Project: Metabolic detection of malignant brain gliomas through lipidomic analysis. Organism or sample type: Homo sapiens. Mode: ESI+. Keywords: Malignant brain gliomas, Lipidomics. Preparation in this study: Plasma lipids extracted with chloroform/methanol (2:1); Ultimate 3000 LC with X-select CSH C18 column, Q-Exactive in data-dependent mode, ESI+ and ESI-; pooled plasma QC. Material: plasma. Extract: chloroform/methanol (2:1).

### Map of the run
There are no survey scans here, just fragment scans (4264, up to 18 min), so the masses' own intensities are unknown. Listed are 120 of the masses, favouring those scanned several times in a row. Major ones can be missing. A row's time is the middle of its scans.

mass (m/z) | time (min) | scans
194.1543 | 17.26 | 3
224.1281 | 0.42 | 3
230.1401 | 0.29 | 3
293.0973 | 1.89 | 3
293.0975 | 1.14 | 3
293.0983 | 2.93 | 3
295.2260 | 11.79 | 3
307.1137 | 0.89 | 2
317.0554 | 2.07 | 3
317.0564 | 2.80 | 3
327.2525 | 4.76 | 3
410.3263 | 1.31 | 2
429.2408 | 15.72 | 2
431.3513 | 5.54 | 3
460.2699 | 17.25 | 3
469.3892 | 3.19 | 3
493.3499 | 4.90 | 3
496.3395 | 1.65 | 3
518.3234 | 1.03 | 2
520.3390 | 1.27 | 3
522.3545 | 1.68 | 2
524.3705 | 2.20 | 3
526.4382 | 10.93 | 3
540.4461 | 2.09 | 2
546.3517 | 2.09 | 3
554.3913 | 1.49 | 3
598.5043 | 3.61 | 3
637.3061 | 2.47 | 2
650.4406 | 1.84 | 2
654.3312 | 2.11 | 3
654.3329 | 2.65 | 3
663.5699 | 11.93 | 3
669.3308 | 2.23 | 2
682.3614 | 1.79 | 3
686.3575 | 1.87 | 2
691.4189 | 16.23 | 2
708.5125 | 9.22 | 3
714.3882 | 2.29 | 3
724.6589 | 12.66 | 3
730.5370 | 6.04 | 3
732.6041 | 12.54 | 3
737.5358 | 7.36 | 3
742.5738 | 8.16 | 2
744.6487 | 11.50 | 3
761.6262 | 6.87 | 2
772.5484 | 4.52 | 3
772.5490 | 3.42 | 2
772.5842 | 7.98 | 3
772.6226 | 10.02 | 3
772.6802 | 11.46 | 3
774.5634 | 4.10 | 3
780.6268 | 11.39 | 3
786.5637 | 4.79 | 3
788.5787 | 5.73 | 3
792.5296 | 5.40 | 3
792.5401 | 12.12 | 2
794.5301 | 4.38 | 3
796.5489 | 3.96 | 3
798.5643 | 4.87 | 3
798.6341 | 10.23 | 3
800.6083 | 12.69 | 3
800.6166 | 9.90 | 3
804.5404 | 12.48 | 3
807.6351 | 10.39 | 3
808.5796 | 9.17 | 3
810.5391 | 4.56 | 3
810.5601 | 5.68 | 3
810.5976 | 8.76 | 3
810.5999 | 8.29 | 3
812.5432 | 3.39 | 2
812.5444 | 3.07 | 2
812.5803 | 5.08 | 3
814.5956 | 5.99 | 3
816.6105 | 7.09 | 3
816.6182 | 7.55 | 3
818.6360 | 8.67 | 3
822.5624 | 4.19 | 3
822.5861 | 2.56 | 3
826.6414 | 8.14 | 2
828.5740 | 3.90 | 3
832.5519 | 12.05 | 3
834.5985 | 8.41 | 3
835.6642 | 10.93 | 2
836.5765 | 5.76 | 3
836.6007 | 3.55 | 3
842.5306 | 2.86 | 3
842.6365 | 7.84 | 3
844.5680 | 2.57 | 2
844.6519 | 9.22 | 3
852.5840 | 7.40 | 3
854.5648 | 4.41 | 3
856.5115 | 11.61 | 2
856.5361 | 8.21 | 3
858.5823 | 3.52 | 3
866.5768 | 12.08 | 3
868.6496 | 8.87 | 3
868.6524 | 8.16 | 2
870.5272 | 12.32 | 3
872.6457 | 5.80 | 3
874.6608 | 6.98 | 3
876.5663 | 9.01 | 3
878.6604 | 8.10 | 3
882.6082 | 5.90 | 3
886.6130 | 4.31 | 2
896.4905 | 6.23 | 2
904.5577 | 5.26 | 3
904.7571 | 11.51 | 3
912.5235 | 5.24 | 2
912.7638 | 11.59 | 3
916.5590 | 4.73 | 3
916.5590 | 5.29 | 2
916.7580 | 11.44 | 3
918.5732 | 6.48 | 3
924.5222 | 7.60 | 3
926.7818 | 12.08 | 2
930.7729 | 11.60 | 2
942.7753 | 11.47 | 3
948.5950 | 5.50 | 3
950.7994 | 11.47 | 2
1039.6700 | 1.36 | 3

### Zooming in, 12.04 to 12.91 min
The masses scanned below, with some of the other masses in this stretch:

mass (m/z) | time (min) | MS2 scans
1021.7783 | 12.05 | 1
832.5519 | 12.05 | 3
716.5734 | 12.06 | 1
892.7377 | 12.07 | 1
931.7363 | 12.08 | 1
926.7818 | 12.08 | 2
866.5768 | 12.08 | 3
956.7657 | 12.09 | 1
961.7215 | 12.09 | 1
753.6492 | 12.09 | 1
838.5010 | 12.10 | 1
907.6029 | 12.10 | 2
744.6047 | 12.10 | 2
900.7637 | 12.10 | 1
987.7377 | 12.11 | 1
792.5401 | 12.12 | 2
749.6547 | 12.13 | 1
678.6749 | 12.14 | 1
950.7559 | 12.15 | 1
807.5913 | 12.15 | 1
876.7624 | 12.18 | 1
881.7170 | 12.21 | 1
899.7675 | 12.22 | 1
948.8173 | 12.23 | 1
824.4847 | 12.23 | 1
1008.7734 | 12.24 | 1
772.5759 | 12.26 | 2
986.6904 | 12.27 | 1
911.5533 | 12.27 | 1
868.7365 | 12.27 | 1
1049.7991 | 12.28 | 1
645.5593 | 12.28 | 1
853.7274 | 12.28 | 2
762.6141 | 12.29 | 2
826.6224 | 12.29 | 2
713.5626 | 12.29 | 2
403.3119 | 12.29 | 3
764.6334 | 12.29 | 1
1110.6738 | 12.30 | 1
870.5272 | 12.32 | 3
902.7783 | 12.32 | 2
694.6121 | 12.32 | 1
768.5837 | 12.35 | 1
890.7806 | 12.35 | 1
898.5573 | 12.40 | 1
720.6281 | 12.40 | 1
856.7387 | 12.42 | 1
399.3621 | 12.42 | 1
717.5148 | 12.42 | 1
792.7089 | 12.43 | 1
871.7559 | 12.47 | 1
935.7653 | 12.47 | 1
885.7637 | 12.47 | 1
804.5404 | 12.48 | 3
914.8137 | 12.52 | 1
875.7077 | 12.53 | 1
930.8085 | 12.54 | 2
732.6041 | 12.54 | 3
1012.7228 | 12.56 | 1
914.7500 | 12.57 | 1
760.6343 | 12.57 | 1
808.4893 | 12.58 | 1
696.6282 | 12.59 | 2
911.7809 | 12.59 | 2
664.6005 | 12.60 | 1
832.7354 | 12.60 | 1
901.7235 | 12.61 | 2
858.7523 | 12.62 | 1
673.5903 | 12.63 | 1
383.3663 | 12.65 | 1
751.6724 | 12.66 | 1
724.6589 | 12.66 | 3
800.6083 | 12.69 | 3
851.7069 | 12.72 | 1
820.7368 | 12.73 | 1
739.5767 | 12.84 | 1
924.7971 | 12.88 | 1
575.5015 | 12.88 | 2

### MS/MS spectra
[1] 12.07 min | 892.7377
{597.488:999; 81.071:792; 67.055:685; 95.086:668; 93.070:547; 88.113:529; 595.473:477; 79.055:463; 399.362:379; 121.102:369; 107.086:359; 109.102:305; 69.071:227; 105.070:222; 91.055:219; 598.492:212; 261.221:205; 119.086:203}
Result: Ion formula C57H98NO6+; adduct and structure open. (p = 0.97). Likely class: Glycerolipids.
Assigned peaks: 67.055 C5H7+; 69.071 C5H9+; 79.055 C6H7+; 81.071 C6H9+; 91.055 C7H7+; 93.070 C7H9+; 95.086 C7H11+; 105.070 C8H9+; 107.086 C8H11+; 109.102 C8H13+; 119.086 C9H11+; 121.102 C9H13+; 261.221 C18H29O+; 399.362 C28H47O+; 595.473 C39H63O4+; 597.488 C39H65O4+

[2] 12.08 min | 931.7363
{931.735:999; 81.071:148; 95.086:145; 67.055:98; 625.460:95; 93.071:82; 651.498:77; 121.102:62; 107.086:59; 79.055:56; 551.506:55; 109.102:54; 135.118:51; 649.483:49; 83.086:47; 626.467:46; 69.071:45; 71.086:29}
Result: Fragments with one fitting formula: 135.118 C10H15+, 121.102 C9H13+, 109.102 C8H13+, 107.086 C8H11+, 95.086 C7H11+, 93.071 C7H9+, 83.086 C6H11+, 81.071 C6H9+, 79.055 C6H7+, 71.086 C5H11+, 69.071 C5H9+, 67.055 C5H7+.

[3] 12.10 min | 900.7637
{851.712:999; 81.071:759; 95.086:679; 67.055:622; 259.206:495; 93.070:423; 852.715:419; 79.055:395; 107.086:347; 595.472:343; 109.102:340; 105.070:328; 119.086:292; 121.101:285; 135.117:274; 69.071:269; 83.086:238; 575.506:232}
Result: Ion formula C56H102NO7+; adduct and structure open. (p = 0.92).
Assigned peaks: 67.055 C5H7+; 69.071 C5H9+; 79.055 C6H7+; 81.071 C6H9+; 83.086 C6H11+; 93.070 C7H9+; 95.086 C7H11+; 105.070 C8H9+; 107.086 C8H11+; 109.102 C8H13+; 119.086 C9H11+; 121.101 C9H13+; 135.117 C10H15+; 259.206 C18H27O+; 575.506 C37H67O4+; 851.712 C55H95O6+

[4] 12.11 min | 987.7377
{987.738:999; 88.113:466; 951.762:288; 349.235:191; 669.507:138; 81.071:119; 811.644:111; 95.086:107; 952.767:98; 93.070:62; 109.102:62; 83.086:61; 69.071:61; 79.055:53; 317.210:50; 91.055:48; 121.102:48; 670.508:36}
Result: Mass differences fit HCl to 951.762. Fragments with one fitting formula: 121.102 C9H13+, 109.102 C8H13+, 95.086 C7H11+, 93.070 C7H9+, 91.055 C7H7+, 88.113 C5H14N+, 83.086 C6H11+, 81.071 C6H9+, 79.055 C6H7+, 69.071 C5H9+.

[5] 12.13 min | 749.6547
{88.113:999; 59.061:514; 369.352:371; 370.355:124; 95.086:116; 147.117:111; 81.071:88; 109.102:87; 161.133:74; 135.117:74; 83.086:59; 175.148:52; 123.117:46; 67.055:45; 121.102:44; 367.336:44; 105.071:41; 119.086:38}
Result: Ion formula C49H85N2O3+; adduct and structure open. Another ion of the same compound would help confirm this. (p = 0.90).
Assigned peaks: 59.061 C2H7N2+; 67.055 C5H7+; 81.071 C6H9+; 83.086 C6H11+; 88.113 C5H14N+; 95.086 C7H11+; 105.071 C8H9+; 109.102 C8H13+; 121.102 C9H13+; 123.117 C9H15+; 135.117 C10H15+; 147.117 C11H15+; 161.133 C12H17+; 175.148 C13H19+; 367.336 C27H43+; 369.352 C27H45+

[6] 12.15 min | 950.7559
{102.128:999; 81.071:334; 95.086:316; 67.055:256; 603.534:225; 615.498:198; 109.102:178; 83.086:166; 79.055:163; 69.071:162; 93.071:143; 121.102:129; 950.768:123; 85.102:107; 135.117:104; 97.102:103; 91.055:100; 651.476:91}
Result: Best ion formula, uncertain: C63H100NO5+. Another ion of the same compound would help confirm this. (p = 0.70).
Assigned peaks: 67.055 C5H7+; 69.071 C5H9+; 79.055 C6H7+; 81.071 C6H9+; 83.086 C6H11+; 85.102 C6H13+; 91.055 C7H7+; 93.071 C7H9+; 95.086 C7H11+; 97.102 C7H13+; 102.128 C6H16N+; 109.102 C8H13+; 121.102 C9H13+; 135.117 C10H15+; 603.534 C39H71O4+; 651.476 C45H63O3+; 950.768 precursor

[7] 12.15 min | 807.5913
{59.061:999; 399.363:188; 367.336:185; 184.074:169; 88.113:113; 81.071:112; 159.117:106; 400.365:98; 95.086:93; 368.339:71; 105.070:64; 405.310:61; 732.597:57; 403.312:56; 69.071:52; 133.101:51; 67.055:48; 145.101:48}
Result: Fragments with one fitting formula: 159.117 C12H15+, 133.101 C10H13+, 105.070 C8H9+, 95.086 C7H11+, 88.113 C5H14N+, 81.071 C6H9+, 69.071 C5H9+, 59.061 C2H7N2+.

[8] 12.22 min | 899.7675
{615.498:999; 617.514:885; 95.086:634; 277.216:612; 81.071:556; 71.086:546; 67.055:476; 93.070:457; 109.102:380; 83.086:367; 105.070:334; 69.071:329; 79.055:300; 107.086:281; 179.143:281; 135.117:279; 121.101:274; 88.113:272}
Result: Best ion formula, uncertain: C57H103O7+. Another ion of the same compound would help confirm this. (p = 0.74).
Assigned peaks: 67.055 C5H7+; 69.071 C5H9+; 71.086 C5H11+; 79.055 C6H7+; 81.071 C6H9+; 83.086 C6H11+; 93.070 C7H9+; 95.086 C7H11+; 105.070 C8H9+; 107.086 C8H11+; 109.102 C8H13+; 121.101 C9H13+; 135.117 C10H15+; 179.143 C12H19O+; 277.216 C18H29O2+; 615.498 C39H67O5+; 617.514 C39H69O5+

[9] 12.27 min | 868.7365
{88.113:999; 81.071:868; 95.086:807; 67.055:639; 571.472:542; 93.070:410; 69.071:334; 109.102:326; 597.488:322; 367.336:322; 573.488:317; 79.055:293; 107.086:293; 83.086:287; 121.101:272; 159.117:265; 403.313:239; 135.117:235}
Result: Ion formula C55H98NO6+; adduct and structure open. (p = 0.99). Likely class: Glycerolipids.
Assigned peaks: 67.055 C5H7+; 69.071 C5H9+; 79.055 C6H7+; 81.071 C6H9+; 83.086 C6H11+; 93.070 C7H9+; 95.086 C7H11+; 107.086 C8H11+; 109.102 C8H13+; 121.101 C9H13+; 135.117 C10H15+; 159.117 C12H15+; 367.336 C27H43+; 571.472 C37H63O4+; 573.488 C37H65O4+; 597.488 C39H65O4+

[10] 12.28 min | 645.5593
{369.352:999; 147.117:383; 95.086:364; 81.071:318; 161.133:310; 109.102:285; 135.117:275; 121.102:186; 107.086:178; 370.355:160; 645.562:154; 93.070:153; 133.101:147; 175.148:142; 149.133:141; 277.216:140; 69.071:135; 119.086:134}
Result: Probably CE 18:4, C45H72O2, as [M+H]+. (p = 0.76).
Assigned peaks: 69.071 C5H9+; 81.071 C6H9+; 93.070 C7H9+; 95.086 C7H11+; 107.086 C8H11+; 109.102 C8H13+; 119.086 C9H11+; 121.102 C9H13+; 133.101 C10H13+; 135.117 C10H15+; 147.117 C11H15+; 149.133 C11H17+; 161.133 C12H17+; 175.148 C13H19+; 277.216 C18H29O2+; 369.352 C27H45+; 645.562 precursor

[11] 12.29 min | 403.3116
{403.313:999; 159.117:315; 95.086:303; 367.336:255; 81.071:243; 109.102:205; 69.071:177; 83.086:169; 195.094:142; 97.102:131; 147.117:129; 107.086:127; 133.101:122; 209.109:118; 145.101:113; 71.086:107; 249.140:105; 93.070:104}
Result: Mass differences fit HCl to 367.336. Fragments with one fitting formula: 159.117 C12H15+, 147.117 C11H15+, 145.101 C11H13+, 133.101 C10H13+, 109.102 C8H13+, 107.086 C8H11+, 97.102 C7H13+, 95.086 C7H11+, 93.070 C7H9+, 83.086 C6H11+, 81.071 C6H9+, 71.086 C5H11+, 69.071 C5H9+.

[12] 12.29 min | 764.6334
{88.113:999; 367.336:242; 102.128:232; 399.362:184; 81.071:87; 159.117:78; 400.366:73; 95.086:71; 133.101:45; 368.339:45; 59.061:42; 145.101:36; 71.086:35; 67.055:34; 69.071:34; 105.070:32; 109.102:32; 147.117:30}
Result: Fragments with one fitting formula: 159.117 C12H15+, 102.128 C6H16N+, 95.086 C7H11+, 88.113 C5H14N+, 81.071 C6H9+.

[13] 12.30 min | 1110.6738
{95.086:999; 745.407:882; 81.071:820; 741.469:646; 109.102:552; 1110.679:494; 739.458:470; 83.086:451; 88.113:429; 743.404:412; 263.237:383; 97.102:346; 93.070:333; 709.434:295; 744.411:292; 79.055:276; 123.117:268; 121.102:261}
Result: Fragments with one fitting formula: 123.117 C9H15+, 121.102 C9H13+, 109.102 C8H13+, 97.102 C7H13+, 95.086 C7H11+, 93.070 C7H9+, 88.113 C5H14N+, 83.086 C6H11+, 81.071 C6H9+, 79.055 C6H7+.

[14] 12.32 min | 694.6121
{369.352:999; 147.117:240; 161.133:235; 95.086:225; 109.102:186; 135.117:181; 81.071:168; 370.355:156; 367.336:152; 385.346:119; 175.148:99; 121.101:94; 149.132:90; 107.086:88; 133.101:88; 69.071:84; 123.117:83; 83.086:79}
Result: Ion C46H80NO3+, likely [M+NH4]+ of C46H76O3; structure open. (p = 0.99). Likely class: Steroids and steroid derivatives.
Assigned peaks: 69.071 C5H9+; 81.071 C6H9+; 83.086 C6H11+; 95.086 C7H11+; 107.086 C8H11+; 109.102 C8H13+; 121.101 C9H13+; 123.117 C9H15+; 133.101 C10H13+; 135.117 C10H15+; 147.117 C11H15+; 149.132 C11H17+; 161.133 C12H17+; 175.148 C13H19+; 367.336 C27H43+; 369.352 C27H45+; 385.346 C27H45O+

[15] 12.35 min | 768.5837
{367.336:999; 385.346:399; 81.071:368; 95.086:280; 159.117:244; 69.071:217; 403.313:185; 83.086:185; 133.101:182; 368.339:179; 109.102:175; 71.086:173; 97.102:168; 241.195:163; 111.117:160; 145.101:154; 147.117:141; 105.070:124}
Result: Best ion formula, uncertain: C40H82NO12+. This spectrum alone may not be enough to confirm it. (p = 0.59).
Assigned peaks: 69.071 C5H9+; 71.086 C5H11+; 81.071 C6H9+; 83.086 C6H11+; 95.086 C7H11+; 97.102 C7H13+; 105.070 C8H9+; 109.102 C8H13+; 111.117 C8H15+; 133.101 C10H13+; 145.101 C11H13+; 147.117 C11H15+; 159.117 C12H15+; 241.195 C18H25+; 367.336 C27H43+; 385.346 C27H45O+
Ranked candidates for C40H78O12 [M+NH4]+: 0.23 CCCCCCCCCCCC(=O)OCCOCCOCCOCCOCCOCCOCCOCCOCCOC(=O)CCCCCCCCC; 0.77 none of these

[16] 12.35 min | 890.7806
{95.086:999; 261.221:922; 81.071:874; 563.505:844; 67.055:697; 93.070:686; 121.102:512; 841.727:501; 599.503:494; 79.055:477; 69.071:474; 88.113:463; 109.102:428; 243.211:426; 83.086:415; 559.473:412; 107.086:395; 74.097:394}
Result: Ion formula C55H104NO7+; adduct and structure open. (p = 0.93).
Assigned peaks: 67.055 C5H7+; 69.071 C5H9+; 79.055 C6H7+; 81.071 C6H9+; 83.086 C6H11+; 93.070 C7H9+; 95.086 C7H11+; 107.086 C8H11+; 109.102 C8H13+; 121.102 C9H13+; 243.211 C18H27+; 261.221 C18H29O+; 559.473 C36H63O4+; 563.505 C36H67O4+; 841.727 C54H97O6+

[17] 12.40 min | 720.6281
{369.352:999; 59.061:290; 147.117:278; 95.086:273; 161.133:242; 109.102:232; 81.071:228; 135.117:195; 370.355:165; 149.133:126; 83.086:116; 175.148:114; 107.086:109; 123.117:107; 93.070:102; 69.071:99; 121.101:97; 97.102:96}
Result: Ion C48H82NO3+, likely [M+NH4]+ of C48H78O3; structure open. (p = 0.97). Likely class: Steroids and steroid derivatives.
Assigned peaks: 69.071 C5H9+; 81.071 C6H9+; 83.086 C6H11+; 93.070 C7H9+; 95.086 C7H11+; 97.102 C7H13+; 107.086 C8H11+; 109.102 C8H13+; 121.101 C9H13+; 123.117 C9H15+; 135.117 C10H15+; 147.117 C11H15+; 149.133 C11H17+; 161.133 C12H17+; 175.148 C13H19+; 369.352 C27H45+

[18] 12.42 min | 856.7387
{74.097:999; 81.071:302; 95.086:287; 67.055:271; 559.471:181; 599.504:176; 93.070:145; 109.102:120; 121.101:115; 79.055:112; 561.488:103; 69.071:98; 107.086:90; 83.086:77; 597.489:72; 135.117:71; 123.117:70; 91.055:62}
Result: Ion formula C54H98NO6+; adduct and structure open. (p = 0.97). Likely class: Glycerolipids.
Assigned peaks: 67.055 C5H7+; 69.071 C5H9+; 79.055 C6H7+; 81.071 C6H9+; 83.086 C6H11+; 91.055 C7H7+; 93.070 C7H9+; 95.086 C7H11+; 107.086 C8H11+; 109.102 C8H13+; 121.101 C9H13+; 123.117 C9H15+; 135.117 C10H15+; 559.471 C36H63O4+; 561.488 C36H65O4+; 597.489 C39H65O4+; 599.504 C39H67O4+

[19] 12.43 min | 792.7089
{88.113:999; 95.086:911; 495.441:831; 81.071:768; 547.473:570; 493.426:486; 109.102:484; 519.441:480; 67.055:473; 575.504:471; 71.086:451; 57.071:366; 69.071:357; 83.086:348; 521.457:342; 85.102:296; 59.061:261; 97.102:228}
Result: Ion formula C49H94NO6+; adduct and structure open. (p = 0.99). Likely class: Glycerolipids.
Assigned peaks: 57.071 C4H9+; 67.055 C5H7+; 69.071 C5H9+; 71.086 C5H11+; 81.071 C6H9+; 83.086 C6H11+; 85.102 C6H13+; 95.086 C7H11+; 97.102 C7H13+; 109.102 C8H13+; 493.426 C31H57O4+; 495.441 C31H59O4+; 519.441 C33H59O4+; 521.457 C33H61O4+; 547.473 C35H63O4+; 575.504 C37H67O4+

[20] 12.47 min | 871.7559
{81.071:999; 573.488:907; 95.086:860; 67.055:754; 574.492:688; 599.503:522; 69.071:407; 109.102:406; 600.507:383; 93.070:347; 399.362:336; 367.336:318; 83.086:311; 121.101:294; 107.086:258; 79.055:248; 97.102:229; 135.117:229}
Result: Ion formula C55H100NO6+; adduct and structure open. (p = 0.93) Likely class: Glycerolipids. What was isolated is the M+1 isotope of that ion.

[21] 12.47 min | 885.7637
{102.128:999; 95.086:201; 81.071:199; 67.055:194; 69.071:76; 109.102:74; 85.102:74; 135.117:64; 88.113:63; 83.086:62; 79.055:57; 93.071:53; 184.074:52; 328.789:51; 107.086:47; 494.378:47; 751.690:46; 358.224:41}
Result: Ion formula C55H101N2O6+; adduct and structure open. Another ion of the same compound would help confirm this. (p = 0.90).
Assigned peaks: 67.055 C5H7+; 69.071 C5H9+; 79.055 C6H7+; 81.071 C6H9+; 83.086 C6H11+; 85.102 C6H13+; 88.113 C5H14N+; 93.071 C7H9+; 95.086 C7H11+; 102.128 C6H16N+; 107.086 C8H11+; 109.102 C8H13+; 135.117 C10H15+; 358.224 C18H32NO6+

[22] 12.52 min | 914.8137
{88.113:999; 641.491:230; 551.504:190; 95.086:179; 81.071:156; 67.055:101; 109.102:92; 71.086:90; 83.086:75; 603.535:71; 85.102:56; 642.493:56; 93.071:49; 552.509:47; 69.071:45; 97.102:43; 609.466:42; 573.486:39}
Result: Best ion formula, uncertain: C58H108NO6+. (p = 0.53).
Assigned peaks: 67.055 C5H7+; 69.071 C5H9+; 71.086 C5H11+; 81.071 C6H9+; 83.086 C6H11+; 85.102 C6H13+; 93.071 C7H9+; 95.086 C7H11+; 97.102 C7H13+; 109.102 C8H13+; 551.504 C35H67O4+; 603.535 C39H71O4+

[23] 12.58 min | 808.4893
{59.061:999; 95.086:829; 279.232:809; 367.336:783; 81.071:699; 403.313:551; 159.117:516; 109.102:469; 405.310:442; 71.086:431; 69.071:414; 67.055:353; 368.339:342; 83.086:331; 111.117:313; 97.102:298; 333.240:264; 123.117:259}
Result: Fragments with one fitting formula: 159.117 C12H15+, 123.117 C9H15+, 111.117 C8H15+, 109.102 C8H13+, 97.102 C7H13+, 95.086 C7H11+, 83.086 C6H11+, 81.071 C6H9+, 71.086 C5H11+, 69.071 C5H9+, 67.055 C5H7+, 59.061 C2H7N2+.

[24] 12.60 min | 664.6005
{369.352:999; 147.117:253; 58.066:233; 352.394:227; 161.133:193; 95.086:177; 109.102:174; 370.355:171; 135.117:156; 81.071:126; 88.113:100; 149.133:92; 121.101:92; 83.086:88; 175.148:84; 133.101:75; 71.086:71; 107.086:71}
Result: Ion formula C45H78NO2+; adduct and structure open. (p = 0.98). Likely class: Steroids and steroid derivatives.
Assigned peaks: 71.086 C5H11+; 81.071 C6H9+; 83.086 C6H11+; 95.086 C7H11+; 107.086 C8H11+; 109.102 C8H13+; 121.101 C9H13+; 133.101 C10H13+; 135.117 C10H15+; 147.117 C11H15+; 149.133 C11H17+; 161.133 C12H17+; 175.148 C13H19+; 352.394 C24H50N+; 369.352 C27H45+

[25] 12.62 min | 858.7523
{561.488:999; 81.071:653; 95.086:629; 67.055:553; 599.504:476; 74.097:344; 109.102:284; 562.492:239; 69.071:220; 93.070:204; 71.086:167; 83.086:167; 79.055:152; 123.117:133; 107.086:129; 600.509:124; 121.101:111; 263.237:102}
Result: Ion formula C54H100NO6+; adduct and structure open. (p = 1.00). Likely class: Glycerolipids.
Assigned peaks: 67.055 C5H7+; 69.071 C5H9+; 71.086 C5H11+; 79.055 C6H7+; 81.071 C6H9+; 83.086 C6H11+; 93.070 C7H9+; 95.086 C7H11+; 107.086 C8H11+; 109.102 C8H13+; 121.101 C9H13+; 123.117 C9H15+; 263.237 C18H31O+; 561.488 C36H65O4+; 599.504 C39H67O4+

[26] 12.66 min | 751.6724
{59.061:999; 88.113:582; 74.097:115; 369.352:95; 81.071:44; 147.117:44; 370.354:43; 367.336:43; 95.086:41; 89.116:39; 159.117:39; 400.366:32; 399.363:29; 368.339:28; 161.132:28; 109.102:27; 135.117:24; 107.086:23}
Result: Fragments with one fitting formula: 88.113 C5H14N+, 74.097 C4H12N+, 59.061 C2H7N2+.

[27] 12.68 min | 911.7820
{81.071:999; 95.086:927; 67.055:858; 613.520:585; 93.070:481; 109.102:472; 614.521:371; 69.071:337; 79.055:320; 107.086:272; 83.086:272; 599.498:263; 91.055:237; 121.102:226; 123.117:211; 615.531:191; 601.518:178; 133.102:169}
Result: Ion formula C57H103N2O6+; adduct and structure open. Another ion of the same compound would help confirm this. (p = 0.96).
Assigned peaks: 67.055 C5H7+; 69.071 C5H9+; 79.055 C6H7+; 81.071 C6H9+; 83.086 C6H11+; 91.055 C7H7+; 93.070 C7H9+; 95.086 C7H11+; 107.086 C8H11+; 109.102 C8H13+; 121.102 C9H13+; 123.117 C9H15+; 133.102 C10H13+; 599.498 C34H67N2O6+; 615.531 C35H71N2O6+

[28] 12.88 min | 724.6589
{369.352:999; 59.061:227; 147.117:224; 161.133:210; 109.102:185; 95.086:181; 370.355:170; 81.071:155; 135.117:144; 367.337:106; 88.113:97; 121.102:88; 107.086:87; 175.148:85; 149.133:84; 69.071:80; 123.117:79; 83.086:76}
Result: Tentatively the lipid CE 21:2;O (C48H82O3, [M+NH4]+). (p = 0.80).
Assigned peaks: 69.071 C5H9+; 81.071 C6H9+; 83.086 C6H11+; 95.086 C7H11+; 107.086 C8H11+; 109.102 C8H13+; 121.102 C9H13+; 123.117 C9H15+; 135.117 C10H15+; 147.117 C11H15+; 149.133 C11H17+; 161.133 C12H17+; 175.148 C13H19+; 367.337 C27H43+; 369.352 C27H45+

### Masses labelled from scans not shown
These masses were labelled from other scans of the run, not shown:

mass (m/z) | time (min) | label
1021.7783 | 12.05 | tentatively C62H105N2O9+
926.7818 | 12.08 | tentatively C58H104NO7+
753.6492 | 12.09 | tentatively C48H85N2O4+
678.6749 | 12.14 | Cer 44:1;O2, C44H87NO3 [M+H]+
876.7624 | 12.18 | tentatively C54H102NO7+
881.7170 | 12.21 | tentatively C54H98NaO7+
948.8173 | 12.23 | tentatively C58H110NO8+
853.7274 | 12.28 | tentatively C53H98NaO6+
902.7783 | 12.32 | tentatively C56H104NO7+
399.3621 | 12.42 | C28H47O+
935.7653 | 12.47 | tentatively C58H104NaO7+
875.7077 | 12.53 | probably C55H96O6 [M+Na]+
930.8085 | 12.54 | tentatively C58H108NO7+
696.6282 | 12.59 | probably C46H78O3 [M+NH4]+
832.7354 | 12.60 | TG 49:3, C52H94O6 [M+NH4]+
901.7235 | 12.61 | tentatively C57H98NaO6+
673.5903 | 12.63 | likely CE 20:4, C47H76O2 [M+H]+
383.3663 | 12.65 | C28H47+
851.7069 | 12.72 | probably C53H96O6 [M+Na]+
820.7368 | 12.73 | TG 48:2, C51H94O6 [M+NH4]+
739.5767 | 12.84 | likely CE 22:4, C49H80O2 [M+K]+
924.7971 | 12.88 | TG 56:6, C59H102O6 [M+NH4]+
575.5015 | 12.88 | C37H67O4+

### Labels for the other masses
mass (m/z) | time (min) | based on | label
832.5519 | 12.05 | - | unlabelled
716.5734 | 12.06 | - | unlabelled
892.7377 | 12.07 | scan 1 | C57H98NO6+
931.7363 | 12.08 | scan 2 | unlabelled
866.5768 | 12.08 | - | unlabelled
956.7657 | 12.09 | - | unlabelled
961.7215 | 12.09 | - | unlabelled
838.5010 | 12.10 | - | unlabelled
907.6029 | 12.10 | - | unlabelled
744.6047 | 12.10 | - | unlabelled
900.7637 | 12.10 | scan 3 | C56H102NO7+
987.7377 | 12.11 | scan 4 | unlabelled
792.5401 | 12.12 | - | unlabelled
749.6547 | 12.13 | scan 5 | probably C49H85N2O3+
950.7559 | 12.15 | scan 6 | tentatively C63H100NO5+
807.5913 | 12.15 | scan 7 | unlabelled
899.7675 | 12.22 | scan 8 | tentatively C57H103O7+
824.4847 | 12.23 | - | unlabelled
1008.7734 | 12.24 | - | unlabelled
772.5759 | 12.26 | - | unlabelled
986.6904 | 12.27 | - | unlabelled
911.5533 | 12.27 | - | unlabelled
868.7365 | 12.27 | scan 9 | C55H98NO6+
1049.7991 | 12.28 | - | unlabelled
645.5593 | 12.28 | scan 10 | likely CE 18:4, C45H72O2 [M+H]+
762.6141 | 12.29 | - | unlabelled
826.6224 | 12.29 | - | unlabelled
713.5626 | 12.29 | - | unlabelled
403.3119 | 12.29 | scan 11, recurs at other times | unlabelled (perhaps background, or a peak's tail)
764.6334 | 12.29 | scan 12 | unlabelled
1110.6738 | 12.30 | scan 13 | unlabelled
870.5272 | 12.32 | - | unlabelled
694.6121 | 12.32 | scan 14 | probably C46H76O3 [M+NH4]+
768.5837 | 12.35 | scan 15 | tentatively C40H82NO12+
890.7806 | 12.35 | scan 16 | C55H104NO7+
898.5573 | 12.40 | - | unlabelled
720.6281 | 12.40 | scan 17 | probably C48H78O3 [M+NH4]+
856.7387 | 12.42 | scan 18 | C54H98NO6+
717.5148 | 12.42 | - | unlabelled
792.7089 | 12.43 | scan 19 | C49H94NO6+
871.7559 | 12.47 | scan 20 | perhaps an isotope peak of C55H100NO6+
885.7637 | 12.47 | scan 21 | probably C55H101N2O6+
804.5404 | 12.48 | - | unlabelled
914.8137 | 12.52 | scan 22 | tentatively C58H108NO6+
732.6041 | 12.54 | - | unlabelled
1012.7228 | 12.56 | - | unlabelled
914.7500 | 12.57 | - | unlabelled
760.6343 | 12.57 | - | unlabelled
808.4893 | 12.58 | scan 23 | unlabelled
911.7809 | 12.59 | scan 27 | probably C57H103N2O6+
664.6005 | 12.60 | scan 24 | C45H78NO2+
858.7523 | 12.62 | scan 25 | C54H100NO6+
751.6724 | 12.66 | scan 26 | unlabelled
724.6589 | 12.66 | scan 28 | tentatively CE 21:2;O, C48H82O3 [M+NH4]+
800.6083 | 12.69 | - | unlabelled